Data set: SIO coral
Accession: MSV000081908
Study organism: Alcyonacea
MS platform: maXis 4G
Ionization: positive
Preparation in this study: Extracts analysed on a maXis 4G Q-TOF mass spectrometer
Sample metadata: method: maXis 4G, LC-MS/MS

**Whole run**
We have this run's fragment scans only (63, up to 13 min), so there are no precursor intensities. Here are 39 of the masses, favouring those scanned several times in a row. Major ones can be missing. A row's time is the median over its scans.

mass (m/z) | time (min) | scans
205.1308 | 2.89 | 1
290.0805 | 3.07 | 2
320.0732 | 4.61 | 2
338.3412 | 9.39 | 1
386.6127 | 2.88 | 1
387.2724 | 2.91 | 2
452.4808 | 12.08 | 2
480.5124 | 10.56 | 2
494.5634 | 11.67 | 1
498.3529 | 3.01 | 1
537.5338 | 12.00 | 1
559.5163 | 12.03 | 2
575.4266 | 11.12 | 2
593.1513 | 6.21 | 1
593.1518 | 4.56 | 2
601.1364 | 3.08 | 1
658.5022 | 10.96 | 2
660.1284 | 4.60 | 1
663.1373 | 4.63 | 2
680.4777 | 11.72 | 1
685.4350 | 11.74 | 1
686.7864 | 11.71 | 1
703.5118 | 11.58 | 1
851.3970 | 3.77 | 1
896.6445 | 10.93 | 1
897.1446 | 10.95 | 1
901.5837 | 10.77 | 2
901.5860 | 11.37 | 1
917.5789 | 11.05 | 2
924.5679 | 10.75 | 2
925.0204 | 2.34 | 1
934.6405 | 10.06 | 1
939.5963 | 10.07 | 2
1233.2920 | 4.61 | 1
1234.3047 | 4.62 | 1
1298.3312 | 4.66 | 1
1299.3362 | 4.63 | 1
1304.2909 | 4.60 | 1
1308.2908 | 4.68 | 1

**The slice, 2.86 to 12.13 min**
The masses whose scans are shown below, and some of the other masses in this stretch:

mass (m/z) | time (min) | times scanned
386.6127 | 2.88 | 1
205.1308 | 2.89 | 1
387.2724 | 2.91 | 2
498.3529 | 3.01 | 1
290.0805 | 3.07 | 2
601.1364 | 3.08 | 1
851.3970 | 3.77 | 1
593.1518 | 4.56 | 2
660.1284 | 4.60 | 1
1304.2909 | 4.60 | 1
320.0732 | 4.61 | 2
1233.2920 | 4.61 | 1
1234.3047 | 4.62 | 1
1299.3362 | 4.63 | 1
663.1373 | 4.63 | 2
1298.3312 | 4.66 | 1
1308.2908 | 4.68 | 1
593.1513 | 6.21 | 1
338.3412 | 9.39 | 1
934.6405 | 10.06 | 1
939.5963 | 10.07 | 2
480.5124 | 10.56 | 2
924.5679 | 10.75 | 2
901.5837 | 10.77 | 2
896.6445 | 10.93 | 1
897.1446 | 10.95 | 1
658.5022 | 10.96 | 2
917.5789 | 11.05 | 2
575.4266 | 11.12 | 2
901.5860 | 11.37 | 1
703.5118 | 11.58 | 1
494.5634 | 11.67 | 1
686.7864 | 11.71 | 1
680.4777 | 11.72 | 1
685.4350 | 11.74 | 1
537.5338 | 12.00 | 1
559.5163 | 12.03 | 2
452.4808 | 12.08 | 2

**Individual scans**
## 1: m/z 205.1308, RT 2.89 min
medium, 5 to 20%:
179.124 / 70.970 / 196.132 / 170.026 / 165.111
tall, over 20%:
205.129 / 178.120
Ion formula probably C10H18N2NaO+. Estimated probability 0.84.
Peak formulas, by exact mass: 205.129 C10H18N2NaO+ (precursor); 178.120 C9H17NNaO+ (HCN lost)

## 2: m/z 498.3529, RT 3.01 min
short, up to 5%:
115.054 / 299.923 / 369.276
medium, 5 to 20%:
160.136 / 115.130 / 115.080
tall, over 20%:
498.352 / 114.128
Small ions: 115.054 C9H7+, 114.128 C7H16N+. Ranked ion formulas (unconfirmed): C26H48N3O6+, score 0.10. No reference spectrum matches.

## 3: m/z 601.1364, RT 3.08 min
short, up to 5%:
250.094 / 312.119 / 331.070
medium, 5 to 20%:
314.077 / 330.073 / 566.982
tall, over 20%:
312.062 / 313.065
Ion C36H22N2NaO6+, likely [2M+Na]+ of C18H11NO3; structure open. This ion alone may not settle the call. Estimated probability 0.89.
Peak formulas, by exact mass: 331.070 C19H11N2O4+; 330.073 C18H13NNaO4+; 314.077 C18H13NNaO3+; 312.062 C18H11NNaO3+

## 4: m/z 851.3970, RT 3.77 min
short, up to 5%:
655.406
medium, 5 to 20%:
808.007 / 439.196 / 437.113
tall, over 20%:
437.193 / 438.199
Ion formula probably C48H60NaO12+. Estimated probability 0.79.
Peak formulas, by exact mass: 438.199 C24H31NaO6+•

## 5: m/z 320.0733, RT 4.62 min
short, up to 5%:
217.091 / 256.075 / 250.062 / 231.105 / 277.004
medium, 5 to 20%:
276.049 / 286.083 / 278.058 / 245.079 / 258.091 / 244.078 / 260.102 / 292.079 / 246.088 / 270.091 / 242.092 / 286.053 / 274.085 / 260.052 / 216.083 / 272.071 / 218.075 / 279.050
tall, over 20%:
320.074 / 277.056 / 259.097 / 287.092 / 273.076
Losses from the precursor: C2H4O2 to 260.052. Ranked ion formulas (unconfirmed): C19H14NO2S+, score 0.27. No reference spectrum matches.

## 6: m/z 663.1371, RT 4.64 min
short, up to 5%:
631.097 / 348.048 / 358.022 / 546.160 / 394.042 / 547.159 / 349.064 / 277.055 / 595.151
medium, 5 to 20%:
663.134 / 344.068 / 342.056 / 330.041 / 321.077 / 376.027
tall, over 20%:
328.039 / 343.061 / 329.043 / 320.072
Ranked ion formulas (unconfirmed): C20H32N4O19P+, score 0.15. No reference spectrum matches.

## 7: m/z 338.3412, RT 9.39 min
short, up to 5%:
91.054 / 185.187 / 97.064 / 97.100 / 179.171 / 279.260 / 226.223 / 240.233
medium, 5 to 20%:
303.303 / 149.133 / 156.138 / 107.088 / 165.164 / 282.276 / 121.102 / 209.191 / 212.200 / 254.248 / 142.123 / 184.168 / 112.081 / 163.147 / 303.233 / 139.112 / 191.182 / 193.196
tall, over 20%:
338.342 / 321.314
Probably FA 22:1 amide, C22H43NO, as [M+H]+.

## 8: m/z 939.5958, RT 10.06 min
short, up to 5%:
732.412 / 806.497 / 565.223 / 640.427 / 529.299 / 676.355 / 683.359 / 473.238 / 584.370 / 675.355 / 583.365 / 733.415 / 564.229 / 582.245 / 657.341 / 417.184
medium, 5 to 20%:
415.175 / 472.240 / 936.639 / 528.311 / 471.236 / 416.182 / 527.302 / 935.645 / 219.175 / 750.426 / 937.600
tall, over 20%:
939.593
[M+Na]+ of C56H84O10; a weak lead is CC(C)(C)c1cc(CCC(=O)OCC(CO)(COC(=O)CCc2cc(C(C)(C)C)c(O)c(C(C)(C)C)c2)COC(=O)CCc2cc(C(C)(C)C)c(O)c(C(C)(C)C)c2)cc(C(C)(C)C)c1O or something close to it. A better scan would help confirm this. Estimated probability 0.51.
Peak formulas, by exact mass: 939.593 C56H84NaO10+ (precursor); 806.497 C48H70O10+•; 750.426 C42H63NaO10+•; 584.370 C35H52O7+•; 582.245 C32H38O10+•; 564.229 C30H37NaO9+•; 473.238 C23H37O10+; 416.182 C23H28O7+•; 415.175 C23H27O7+
Possible structures for C56H84O10 [M+Na]+ (probability): CC(C)(C)c1cc(CCC(=O)OCC(CO)(COC(=O)CCc2cc(C(C)(C)C)c(O)c(C(C)(C)C)c2)COC(=O)CCc2cc(C(C)(C)C)c(O)c(C(C)(C)C)c2)cc(C(C)(C)C)c1O 0.31; COCC(COC(=O)CCc1cc(C(C)C)c(O)c(C(C)(C)C)c1)(COC(=O)CCc1cc(C(C)(C)C)c(O)c(C(C)(C)C)c1)COC(=O)CCc1cc(C(C)(C)C)c(O)c(C(C)(C)C)c1 0.05; something else 0.64

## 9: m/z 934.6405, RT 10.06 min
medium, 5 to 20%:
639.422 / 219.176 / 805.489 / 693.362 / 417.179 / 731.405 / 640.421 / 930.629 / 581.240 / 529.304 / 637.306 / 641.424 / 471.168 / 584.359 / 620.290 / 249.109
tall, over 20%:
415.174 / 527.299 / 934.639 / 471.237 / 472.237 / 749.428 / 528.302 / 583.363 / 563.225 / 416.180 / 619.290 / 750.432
Appears at about the same time as scan 8, and the two masses fit one molecule, C56H84O10, as [M+Na]+ there and [M+NH4]+ here. [M+NH4]+ of C56H84O10; a weak lead is CC(C)(C)c1cc(CCC(=O)OCC(CO)(COC(=O)CCc2cc(C(C)(C)C)c(O)c(C(C)(C)C)c2)COC(=O)CCc2cc(C(C)(C)C)c(O)c(C(C)(C)C)c2)cc(C(C)(C)C)c1O or something close to it. This ion alone may not settle the call. Estimated probability 0.51.
Peak formulas, by exact mass: 934.639 C56H88NO10+ (precursor); 805.489 C48H69O10+; 750.432 C44H62O10+•; 693.362 C40H53O10+; 641.424 C35H61O10+; 640.421 C38H58NO7+; 639.422 C39H59O7+; 584.359 C34H50NO7+; 583.363 C35H51O7+; 527.299 C31H43O7+; 472.237 C34H32O2+•; 471.237 C27H35O7+; 471.168 C28H25NO6+•; 415.174 C23H27O7+

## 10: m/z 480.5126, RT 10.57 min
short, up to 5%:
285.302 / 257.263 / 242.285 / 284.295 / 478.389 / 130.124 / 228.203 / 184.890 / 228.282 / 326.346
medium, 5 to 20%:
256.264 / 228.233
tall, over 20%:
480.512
[M+H]+ of C32H65NO; a weak lead is N-octadecyltetradecanamide, CCCCCCCCCCCCCCCCCCNC(=O)CCCCCCCCCCCCC or something close to it. A better scan would help confirm this. Estimated probability 0.50.
Peak formulas, by exact mass: 480.512 C32H66NO+ (precursor); 284.295 C18H38NO+; 256.264 C16H34NO+

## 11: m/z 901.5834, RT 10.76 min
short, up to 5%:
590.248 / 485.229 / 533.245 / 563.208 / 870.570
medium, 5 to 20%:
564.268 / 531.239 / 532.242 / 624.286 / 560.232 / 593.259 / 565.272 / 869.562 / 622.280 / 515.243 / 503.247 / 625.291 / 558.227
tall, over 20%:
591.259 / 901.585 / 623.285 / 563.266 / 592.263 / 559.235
Ion formula probably C56H77N4O6+. A better scan would help confirm this. Estimated probability 0.72.
Peak formulas, by exact mass: 901.585 C56H77N4O6+ (precursor); 623.285 C36H39N4O6+; 591.259 C35H35N4O5+; 563.266 C34H35N4O4+; 559.235 C34H31N4O4+; 558.227 C36H32NO5+; 532.242 C30H34N3O6+; 531.239 C33H31N4O3+; 485.229 C31H33O5+
Possible structures for C56H76N4O6 [M+H]+ (probability): C=CC1=C(C)C2=NC1=CC1=NC(=CC3=C(C)C4=C(O)C(OC)(C(=O)OC)C(=C5NC(=C2)C(C)C5CCC(=O)OCC=C(C)CCCC(C)CCCC(C)CCCC(C)C)C4=N3)C(CC)=C1C 0.12; something else 0.88

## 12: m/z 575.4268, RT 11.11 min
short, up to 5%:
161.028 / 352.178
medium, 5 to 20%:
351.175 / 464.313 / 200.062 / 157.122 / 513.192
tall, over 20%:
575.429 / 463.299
Ion formula probably C33H60NaO6+. A better scan would help confirm this.

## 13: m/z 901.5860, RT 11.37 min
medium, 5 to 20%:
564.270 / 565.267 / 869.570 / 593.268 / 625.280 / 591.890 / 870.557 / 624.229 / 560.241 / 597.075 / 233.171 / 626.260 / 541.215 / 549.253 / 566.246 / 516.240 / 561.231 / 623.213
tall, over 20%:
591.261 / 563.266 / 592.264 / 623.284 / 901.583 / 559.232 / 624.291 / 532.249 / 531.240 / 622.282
Ion formula probably C56H77N4O6+. A better scan would help confirm this. Estimated probability 0.73.
Peak formulas, by exact mass: 901.583 C56H77N4O6+ (precursor); 624.291 C36H40N4O6+•; 623.284 C36H39N4O6+; 592.264 C37H38NO6+; 591.261 C35H35N4O5+; 565.267 C35H37N2O5+; 563.266 C34H35N4O4+; 560.241 C36H34NO5+; 559.232 C34H31N4O4+; 532.249 C35H34NO4+; 531.240 C33H31N4O3+
Possible structures for C56H76N4O6 [M+H]+ (probability): C=CC1=C(C)C2=NC1=CC1=NC(=CC3=C(C)C4=C(O)C(OC)(C(=O)OC)C(=C5NC(=C2)C(C)C5CCC(=O)OCC=C(C)CCCC(C)CCCC(C)CCCC(C)C)C4=N3)C(CC)=C1C 0.12; something else 0.88

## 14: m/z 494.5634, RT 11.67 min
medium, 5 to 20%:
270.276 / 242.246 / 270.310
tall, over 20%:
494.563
Ion formula probably C34H72N+. A better scan would help confirm this.

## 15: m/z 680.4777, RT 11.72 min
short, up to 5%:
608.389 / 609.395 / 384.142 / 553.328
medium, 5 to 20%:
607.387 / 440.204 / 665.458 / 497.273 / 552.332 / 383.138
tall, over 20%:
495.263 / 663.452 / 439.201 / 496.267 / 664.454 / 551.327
Likely Tris(2,4-di-tert-butylphenyl)phosphate, CC(C)(C)c1ccc(OP(=O)(Oc2ccc(C(C)(C)C)cc2C(C)(C)C)Oc2ccc(C(C)(C)C)cc2C(C)(C)C)c(C(C)(C)C)c1 (C42H63O4P, [M+NH4]+). Estimated probability 0.84. Likely class: Organic phosphoric acids and derivatives.
Peak formulas, by exact mass: 663.452 C42H64O4P+ (NH3 lost); 607.387 C38H56O4P+ (C4H11N lost); 551.327 C34H48O4P+; 495.263 C30H40O4P+; 439.201 C26H32O4P+; 383.138 C22H24O4P+
Possible structures for C42H63O4P [M+NH4]+ (probability): Tris(2,4-di-tert-butylphenyl)phosphate, CC(C)(C)c1ccc(OP(=O)(Oc2ccc(C(C)(C)C)cc2C(C)(C)C)Oc2ccc(C(C)(C)C)cc2C(C)(C)C)c(C(C)(C)C)c1 0.84; something else 0.16

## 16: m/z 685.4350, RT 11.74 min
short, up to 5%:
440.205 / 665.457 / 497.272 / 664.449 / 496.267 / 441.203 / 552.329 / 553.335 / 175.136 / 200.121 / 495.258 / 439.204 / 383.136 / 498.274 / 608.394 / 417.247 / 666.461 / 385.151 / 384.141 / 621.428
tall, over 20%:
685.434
Elutes with scan 15, and together they fit one molecule, C42H63O4P, as [M+NH4]+ there and [M+Na]+ here. The ion is then C42H63NaO4P+.

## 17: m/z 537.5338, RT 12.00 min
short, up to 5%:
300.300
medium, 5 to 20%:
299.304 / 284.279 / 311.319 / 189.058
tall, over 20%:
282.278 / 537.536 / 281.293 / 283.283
[M+H]+ of C34H68N2O2; a weak lead is N-[2-(hexadecanoylamino)ethyl]hexadecanamide, CCCCCCCCCCCCCCCC(=O)NCCNC(=O)CCCCCCCCCCCCCCC or something close to it. Estimated probability 0.68.
Peak formulas, by exact mass: 537.536 C34H69N2O2+ (precursor); 299.304 C18H39N2O+; 282.278 C18H36NO+; 281.293 C18H37N2+

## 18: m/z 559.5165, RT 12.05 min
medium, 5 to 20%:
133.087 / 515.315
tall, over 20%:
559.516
Comes out with scan 17, and together they fit one molecule, C34H68N2O2, as [M+H]+ there and [M+Na]+ here. [M+Na]+ of C34H68N2O2; a weak lead is N-[2-(hexadecanoylamino)ethyl]hexadecanamide, CCCCCCCCCCCCCCCC(=O)NCCNC(=O)CCCCCCCCCCCCCCC or something close to it. This ion alone may not settle the call. Estimated probability 0.62.

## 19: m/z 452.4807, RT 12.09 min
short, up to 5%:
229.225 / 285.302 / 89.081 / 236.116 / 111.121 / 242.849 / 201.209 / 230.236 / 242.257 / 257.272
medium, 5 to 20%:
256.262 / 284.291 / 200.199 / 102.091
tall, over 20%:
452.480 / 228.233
Composition C30H62NO+; not identified further. A better scan would help confirm this.

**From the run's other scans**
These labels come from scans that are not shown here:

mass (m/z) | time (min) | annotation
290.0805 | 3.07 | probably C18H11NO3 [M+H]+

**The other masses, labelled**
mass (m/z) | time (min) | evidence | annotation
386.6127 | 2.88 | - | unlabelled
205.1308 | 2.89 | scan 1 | tentatively C10H18N2NaO+
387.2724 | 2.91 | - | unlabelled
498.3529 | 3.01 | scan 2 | unlabelled
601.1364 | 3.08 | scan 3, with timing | probably [2M+Na]+ of the molecule that gives 290.0805 (C18H11NO3)
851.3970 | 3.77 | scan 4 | tentatively C48H60NaO12+
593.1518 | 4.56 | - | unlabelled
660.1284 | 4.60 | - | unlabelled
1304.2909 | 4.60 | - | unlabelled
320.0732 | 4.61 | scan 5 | unlabelled
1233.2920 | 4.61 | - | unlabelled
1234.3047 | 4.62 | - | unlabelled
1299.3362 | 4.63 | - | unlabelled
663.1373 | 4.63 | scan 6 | unlabelled
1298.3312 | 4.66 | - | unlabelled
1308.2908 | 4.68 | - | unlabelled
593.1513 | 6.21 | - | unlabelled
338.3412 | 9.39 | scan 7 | likely FA 22:1 amide, C22H43NO [M+H]+, usually a lab contaminant
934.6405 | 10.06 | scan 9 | tentatively CC(C)(C)c1cc(CCC(=O)OCC(CO)(COC(=O)CCc2cc(C(C)(C)C)c(O)c(C(C)(C)C)c2)COC(=O)CCc2cc(C(C)(C)C)c(O)c(C(C)(C)C)c2)cc(C(C)(C)C)c1O or an isomer, C56H84O10 [M+NH4]+, usually a lab contaminant
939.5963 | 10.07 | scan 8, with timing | probably [M+Na]+ of the molecule that gives 934.6405 (C56H84O10), usually a lab contaminant
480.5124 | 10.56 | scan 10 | tentatively N-octadecyltetradecanamide or an isomer, C32H65NO [M+H]+, usually a lab contaminant
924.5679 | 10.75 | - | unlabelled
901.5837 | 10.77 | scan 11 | tentatively C56H77N4O6+
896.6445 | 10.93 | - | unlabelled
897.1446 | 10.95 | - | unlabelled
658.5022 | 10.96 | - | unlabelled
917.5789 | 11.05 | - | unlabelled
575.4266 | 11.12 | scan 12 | tentatively C33H60NaO6+
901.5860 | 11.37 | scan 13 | tentatively C56H77N4O6+
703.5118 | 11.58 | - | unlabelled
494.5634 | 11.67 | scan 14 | tentatively C34H72N+
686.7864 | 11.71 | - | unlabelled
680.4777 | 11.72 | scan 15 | likely Tris(2,4-di-tert-butylphenyl)phosphate, C42H63O4P [M+NH4]+, usually a lab contaminant
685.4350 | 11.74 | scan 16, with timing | probably [M+Na]+ of the molecule that gives 680.4777 (likely Tris(2,4-di-tert-butylphenyl)phosphate), usually a lab contaminant
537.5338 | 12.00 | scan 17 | tentatively N-[2-(hexadecanoylamino)ethyl]hexadecanamide or an isomer, C34H68N2O2 [M+H]+, usually a lab contaminant
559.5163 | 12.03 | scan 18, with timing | probably [M+Na]+ of the molecule that gives 537.5338 (tentatively N-[2-(hexadecanoylamino)ethyl]hexadecanamide or an isomer), usually a lab contaminant
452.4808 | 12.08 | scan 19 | probably C30H62NO+

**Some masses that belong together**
- At 3.07 min, 2 masses probably come from one molecule, C18H11NO3: 290.0805 [M+H]+ and 601.1364 [2M+Na]+.
- At 10.06 min, 2 masses probably come from one molecule, tentatively CC(C)(C)c1cc(CCC(=O)OCC(CO)(COC(=O)CCc2cc(C(C)(C)C)c(O)c(C(C)(C)C)c2)COC(=O)CCc2cc(C(C)(C)C)c(O)c(C(C)(C)C)c2)cc(C(C)(C)C)c1O or an isomer (C56H84O10), usually a lab contaminant: 934.6405 [M+NH4]+ and 939.5963 [M+Na]+.
- At 11.72 min, 2 masses probably come from one molecule, likely Tris(2,4-di-tert-butylphenyl)phosphate (C42H63O4P), usually a lab contaminant: 680.4777 [M+NH4]+ and 685.4350 [M+Na]+.
- At 12.00 min, 2 masses probably come from one molecule, tentatively N-[2-(hexadecanoylamino)ethyl]hexadecanamide or an isomer (C34H68N2O2), usually a lab contaminant: 537.5338 [M+H]+ and 559.5163 [M+Na]+.